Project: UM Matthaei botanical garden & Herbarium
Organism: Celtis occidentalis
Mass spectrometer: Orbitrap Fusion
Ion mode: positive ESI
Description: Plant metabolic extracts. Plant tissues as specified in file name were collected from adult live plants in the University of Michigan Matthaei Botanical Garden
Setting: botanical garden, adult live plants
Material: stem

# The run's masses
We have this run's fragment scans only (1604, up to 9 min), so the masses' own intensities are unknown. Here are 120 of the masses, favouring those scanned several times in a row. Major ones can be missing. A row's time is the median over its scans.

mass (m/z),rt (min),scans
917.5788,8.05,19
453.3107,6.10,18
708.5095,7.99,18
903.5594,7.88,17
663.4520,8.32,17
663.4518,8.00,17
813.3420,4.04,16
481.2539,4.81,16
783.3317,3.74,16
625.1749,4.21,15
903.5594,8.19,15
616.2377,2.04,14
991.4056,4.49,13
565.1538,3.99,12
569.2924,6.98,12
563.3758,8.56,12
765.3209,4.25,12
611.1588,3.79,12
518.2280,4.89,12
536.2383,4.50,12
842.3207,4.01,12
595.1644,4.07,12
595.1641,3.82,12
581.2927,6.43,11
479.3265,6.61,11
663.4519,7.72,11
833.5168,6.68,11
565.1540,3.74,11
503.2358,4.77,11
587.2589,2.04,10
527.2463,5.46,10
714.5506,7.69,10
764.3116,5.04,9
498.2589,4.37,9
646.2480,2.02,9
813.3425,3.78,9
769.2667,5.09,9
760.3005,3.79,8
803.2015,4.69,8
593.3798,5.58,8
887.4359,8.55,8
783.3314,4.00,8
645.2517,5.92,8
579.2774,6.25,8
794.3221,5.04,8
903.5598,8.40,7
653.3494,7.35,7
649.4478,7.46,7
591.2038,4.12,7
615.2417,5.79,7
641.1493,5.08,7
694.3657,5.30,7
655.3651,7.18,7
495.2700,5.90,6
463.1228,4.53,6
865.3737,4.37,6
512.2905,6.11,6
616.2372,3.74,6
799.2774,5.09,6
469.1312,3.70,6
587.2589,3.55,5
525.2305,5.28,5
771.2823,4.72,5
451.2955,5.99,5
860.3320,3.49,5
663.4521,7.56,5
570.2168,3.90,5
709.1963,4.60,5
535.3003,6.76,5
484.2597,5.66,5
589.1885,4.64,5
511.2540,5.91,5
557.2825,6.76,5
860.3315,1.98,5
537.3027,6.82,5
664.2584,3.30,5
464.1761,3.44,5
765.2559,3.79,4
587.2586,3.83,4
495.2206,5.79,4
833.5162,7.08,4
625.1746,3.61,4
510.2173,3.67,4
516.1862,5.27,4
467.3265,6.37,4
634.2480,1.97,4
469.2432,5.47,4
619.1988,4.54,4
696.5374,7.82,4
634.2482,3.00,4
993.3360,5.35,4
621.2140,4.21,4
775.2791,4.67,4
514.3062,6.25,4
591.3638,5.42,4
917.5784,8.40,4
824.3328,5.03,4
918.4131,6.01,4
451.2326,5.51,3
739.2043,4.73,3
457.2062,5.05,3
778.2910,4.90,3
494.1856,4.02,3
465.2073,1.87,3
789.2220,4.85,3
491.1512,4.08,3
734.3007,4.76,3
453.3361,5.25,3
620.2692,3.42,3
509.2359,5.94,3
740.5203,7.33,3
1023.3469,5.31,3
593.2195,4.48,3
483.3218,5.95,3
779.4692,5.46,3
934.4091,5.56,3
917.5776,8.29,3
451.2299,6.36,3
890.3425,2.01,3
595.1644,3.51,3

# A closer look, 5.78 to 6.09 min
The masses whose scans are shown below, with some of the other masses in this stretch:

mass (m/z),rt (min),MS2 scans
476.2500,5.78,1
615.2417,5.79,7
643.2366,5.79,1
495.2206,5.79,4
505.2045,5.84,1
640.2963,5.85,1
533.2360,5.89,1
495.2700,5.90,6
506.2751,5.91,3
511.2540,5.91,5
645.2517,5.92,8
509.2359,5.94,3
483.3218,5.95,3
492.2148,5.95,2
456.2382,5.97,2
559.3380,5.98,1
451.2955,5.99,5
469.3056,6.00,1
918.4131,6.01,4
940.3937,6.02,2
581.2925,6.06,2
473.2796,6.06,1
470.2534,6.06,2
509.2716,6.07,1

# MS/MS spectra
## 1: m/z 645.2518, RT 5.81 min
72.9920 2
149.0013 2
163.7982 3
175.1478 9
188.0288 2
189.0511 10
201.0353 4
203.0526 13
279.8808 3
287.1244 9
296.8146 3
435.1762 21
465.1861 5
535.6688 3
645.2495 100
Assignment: The ion is C31H42NaO13+.
Fragment ions:
72.9920 C2HO3+
175.1478 C13H19+
203.0526 C6H12NaO6+
287.1244 C15H20NaO4+
435.1762 C24H28NaO6+
645.2495 C31H42NaO13+ (precursor)

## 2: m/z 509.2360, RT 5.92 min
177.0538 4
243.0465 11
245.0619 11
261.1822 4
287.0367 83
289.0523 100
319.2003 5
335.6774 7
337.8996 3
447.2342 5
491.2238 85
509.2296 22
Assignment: Ion C24H38NaO10+, likely [M+Na]+ of C24H38O10; structure open.
Fragment ions:
243.0465 C8H12NaO7+
261.1822 C15H26NaO2+
287.0367 C9H12NaO9+
289.0523 C9H14NaO9+
447.2342 C23H36NaO7+ (CH2O3 lost)
491.2238 C24H36NaO9+ (H2O lost)

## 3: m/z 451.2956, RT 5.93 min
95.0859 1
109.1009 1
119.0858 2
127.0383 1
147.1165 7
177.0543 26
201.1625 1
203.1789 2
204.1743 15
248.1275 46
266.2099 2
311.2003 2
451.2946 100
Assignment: Ion formula probably C28H39N2O3+.
Fragment ions:
147.1165 C11H15+
177.0543 C10H9O3+
204.1743 C14H22N+
248.1275 C14H18NO3+
451.2946 C28H39N2O3+ (precursor)

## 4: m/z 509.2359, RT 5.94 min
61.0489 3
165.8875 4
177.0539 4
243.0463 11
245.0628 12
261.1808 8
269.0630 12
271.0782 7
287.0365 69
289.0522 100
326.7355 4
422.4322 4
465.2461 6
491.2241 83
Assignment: Ion C24H38NaO10+, likely [M+Na]+ of C24H38O10; structure open.
Fragment ions:
245.0628 C8H14NaO7+
269.0630 C10H14NaO7+
271.0782 C10H16NaO7+
287.0365 C9H12NaO9+
289.0522 C9H14NaO9+
465.2461 C23H38NaO8+ (CO2 lost)
491.2241 C24H36NaO9+ (H2O lost)

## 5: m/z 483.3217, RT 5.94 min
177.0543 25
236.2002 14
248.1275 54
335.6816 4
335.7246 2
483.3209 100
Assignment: The ion is C29H43N2O4+.
Fragment ions:
177.0543 C10H9O3+
236.2002 C15H26NO+
248.1275 C14H18NO3+
483.3209 C29H43N2O4+ (precursor)

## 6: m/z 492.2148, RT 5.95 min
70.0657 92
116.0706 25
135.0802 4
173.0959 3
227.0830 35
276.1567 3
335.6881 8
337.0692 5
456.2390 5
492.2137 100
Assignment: Formula candidates: C25H35NO7P+ 0.61. If right, neutral C25H34NO7P, [M+H]+. Assuming C25H35NO7P+: fragment formulas: 227.0830 C11H16O3P+, 135.0802 C9H11O+, 116.0706 C5H10NO2+, 70.0657 C4H8N+.

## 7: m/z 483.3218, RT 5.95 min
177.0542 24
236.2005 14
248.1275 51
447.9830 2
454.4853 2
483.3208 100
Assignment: The ion is C29H43N2O4+.
Fragment ions:
177.0542 C10H9O3+
236.2005 C15H26NO+
248.1275 C14H18NO3+
483.3208 C29H43N2O4+ (precursor)

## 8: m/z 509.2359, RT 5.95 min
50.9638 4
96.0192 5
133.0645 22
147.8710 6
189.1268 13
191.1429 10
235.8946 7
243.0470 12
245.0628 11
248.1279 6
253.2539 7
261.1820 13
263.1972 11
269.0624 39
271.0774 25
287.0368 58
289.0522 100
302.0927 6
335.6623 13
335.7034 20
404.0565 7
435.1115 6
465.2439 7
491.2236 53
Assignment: Ion C24H38NaO10+, likely [M+Na]+ of C24H38O10; structure open.
Fragment ions:
133.0645 C9H9O+
189.1268 C13H17O+
191.1429 C13H19O+
243.0470 C8H12NaO7+
245.0628 C8H14NaO7+
253.2539 C17H33O+
261.1820 C15H26NaO2+
263.1972 C15H28NaO2+
269.0624 C10H14NaO7+
287.0368 C9H12NaO9+
289.0522 C9H14NaO9+
491.2236 C24H36NaO9+ (H2O lost)

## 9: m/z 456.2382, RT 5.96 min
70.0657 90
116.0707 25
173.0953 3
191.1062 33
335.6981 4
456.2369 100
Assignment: Ion C26H34NO6+, likely [M+H]+ of C26H33NO6; structure open.
Fragment ions:
70.0657 C4H8N+
116.0707 C5H10NO2+
191.1062 C12H15O2+
456.2369 C26H34NO6+ (precursor)
Possible structures for C26H33NO6 [M+H]+ (probability):
11% CC(C)(c1ccc(OCC(O)COC(=O)C2CCCN2)cc1)c1ccc(OCC2CO2)cc1 (in silico)
89% something else

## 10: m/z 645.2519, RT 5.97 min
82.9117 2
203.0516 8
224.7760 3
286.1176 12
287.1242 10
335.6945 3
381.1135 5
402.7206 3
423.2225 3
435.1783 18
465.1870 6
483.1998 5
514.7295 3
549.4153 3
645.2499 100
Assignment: Ion C31H42NaO13+, likely [M+Na]+ of C31H42O13; structure open.
Fragment ions:
286.1176 C15H19NaO4+•
287.1242 C15H20NaO4+
435.1783 C24H28NaO6+
465.1870 C25H30NaO7+
483.1998 C25H32NaO8+
645.2499 C31H42NaO13+ (precursor)

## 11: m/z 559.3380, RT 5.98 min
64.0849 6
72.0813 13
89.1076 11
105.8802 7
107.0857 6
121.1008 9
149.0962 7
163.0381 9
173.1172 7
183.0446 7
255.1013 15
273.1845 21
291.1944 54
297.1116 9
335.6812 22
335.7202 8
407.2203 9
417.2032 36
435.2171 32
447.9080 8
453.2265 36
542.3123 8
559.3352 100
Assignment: Precursor loses NH3 to 542.3123. Low-mass fragments fit 149.0962 C10H13O+, 121.1008 C9H13+, 107.0857 C8H11+, 89.1076 C4H13N2+, 72.0813 C4H10N+.

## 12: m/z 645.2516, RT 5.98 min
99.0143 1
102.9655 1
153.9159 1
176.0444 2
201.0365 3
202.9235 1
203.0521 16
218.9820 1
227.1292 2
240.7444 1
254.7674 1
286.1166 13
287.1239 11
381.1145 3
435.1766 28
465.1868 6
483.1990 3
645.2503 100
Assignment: Ion C31H42NaO13+, likely [M+Na]+ of C31H42O13; structure open.
Fragment ions:
201.0365 C6H10NaO6+
203.0521 C6H12NaO6+
286.1166 C15H19NaO4+•
381.1145 C16H22NaO9+
435.1766 C24H28NaO6+
465.1868 C25H30NaO7+
483.1990 C25H32NaO8+
645.2503 C31H42NaO13+ (precursor)

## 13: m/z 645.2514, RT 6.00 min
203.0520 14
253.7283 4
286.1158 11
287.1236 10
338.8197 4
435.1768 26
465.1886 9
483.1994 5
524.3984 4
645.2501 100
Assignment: Ion C31H42NaO13+, likely [M+Na]+ of C31H42O13; structure open.
Fragment ions:
203.0520 C6H12NaO6+
435.1768 C24H28NaO6+
465.1886 C25H30NaO7+
483.1994 C25H32NaO8+
645.2501 C31H42NaO13+ (precursor)

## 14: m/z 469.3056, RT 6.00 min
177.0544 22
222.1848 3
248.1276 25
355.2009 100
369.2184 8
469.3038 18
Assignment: Ion formula probably C28H41N2O4+.
Fragment ions:
177.0544 C10H9O3+
248.1276 C14H18NO3+
355.2009 C21H27N2O3+
369.2184 C22H29N2O3+
469.3038 C28H41N2O4+ (precursor)

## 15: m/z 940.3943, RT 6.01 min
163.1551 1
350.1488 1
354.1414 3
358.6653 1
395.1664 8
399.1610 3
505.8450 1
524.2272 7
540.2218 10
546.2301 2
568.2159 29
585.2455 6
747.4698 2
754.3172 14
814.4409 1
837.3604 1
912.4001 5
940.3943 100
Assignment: Ion C48H55N9NaO10+, likely [M+Na]+ of C48H55N9O10; structure open. This ion alone may not settle the call.
Fragment ions:
912.4001 C47H55N9NaO9+ (CO lost)
940.3943 C48H55N9NaO10+ (precursor)

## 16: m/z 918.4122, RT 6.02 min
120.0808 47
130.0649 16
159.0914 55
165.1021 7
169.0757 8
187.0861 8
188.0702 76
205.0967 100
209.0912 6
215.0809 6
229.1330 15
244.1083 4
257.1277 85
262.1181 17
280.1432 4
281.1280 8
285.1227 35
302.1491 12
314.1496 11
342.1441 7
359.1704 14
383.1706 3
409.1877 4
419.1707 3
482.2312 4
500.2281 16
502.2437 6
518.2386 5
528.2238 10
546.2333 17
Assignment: Appears at about the same time as scan 15, and the two masses fit one molecule, C48H55N9O10, as [M+Na]+ there and [M+H]+ here. So this ion is probably C48H56N9O10+.
Fragment ions:
120.0808 C8H10N+
130.0649 C9H8N+
159.0914 C10H11N2+
165.1021 C9H13N2O+
169.0757 C11H9N2+
187.0861 C11H11N2O+
188.0702 C11H10NO2+
205.0967 C11H13N2O2+
215.0809 C12H11N2O2+
229.1330 C14H17N2O+
257.1277 C15H17N2O2+
262.1181 C13H16N3O3+
281.1280 C17H17N2O2+
285.1227 C16H17N2O3+
314.1496 C17H20N3O3+

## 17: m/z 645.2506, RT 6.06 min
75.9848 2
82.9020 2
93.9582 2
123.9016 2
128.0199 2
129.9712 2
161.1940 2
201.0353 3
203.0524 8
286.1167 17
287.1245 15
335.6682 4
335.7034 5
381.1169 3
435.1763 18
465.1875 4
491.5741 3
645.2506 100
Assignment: Ion C31H42NaO13+, likely [M+Na]+ of C31H42O13; structure open.
Fragment ions:
203.0524 C6H12NaO6+
286.1167 C15H19NaO4+•
287.1245 C15H20NaO4+
435.1763 C24H28NaO6+
465.1875 C25H30NaO7+
645.2506 C31H42NaO13+ (precursor)

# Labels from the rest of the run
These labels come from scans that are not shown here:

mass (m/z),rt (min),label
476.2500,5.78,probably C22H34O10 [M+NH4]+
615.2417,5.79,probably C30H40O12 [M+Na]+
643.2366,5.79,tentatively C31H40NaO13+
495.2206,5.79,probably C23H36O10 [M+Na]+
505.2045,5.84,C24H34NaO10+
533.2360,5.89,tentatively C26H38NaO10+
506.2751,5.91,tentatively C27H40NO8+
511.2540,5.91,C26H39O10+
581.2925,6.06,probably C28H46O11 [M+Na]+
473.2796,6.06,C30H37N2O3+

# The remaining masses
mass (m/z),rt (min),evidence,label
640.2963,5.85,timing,probably [M+NH4]+ of the molecule that gives 645.2517 (C31H42O13)
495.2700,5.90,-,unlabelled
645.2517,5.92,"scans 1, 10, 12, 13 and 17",probably C31H42O13 [M+Na]+
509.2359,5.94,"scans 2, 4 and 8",probably C24H38O10 [M+Na]+
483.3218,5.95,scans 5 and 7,C29H43N2O4+
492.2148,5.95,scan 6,unlabelled
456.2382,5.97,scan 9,probably C26H33NO6 [M+H]+
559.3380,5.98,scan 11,unlabelled
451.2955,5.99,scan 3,tentatively C28H39N2O3+
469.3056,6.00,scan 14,tentatively C28H41N2O4+
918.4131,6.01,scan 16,probably C48H55N9O10 [M+H]+
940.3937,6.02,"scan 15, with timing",probably [M+Na]+ of the molecule that gives 918.4131 (C48H55N9O10)
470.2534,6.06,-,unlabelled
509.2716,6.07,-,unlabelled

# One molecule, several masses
- At 5.92 min, 2 masses probably come from one molecule, C31H42O13: 645.2517 [M+Na]+ and 640.2963 [M+NH4]+.
- At 6.01 min, 2 masses probably come from one molecule, C48H55N9O10: 918.4131 [M+H]+ and 940.3937 [M+Na]+.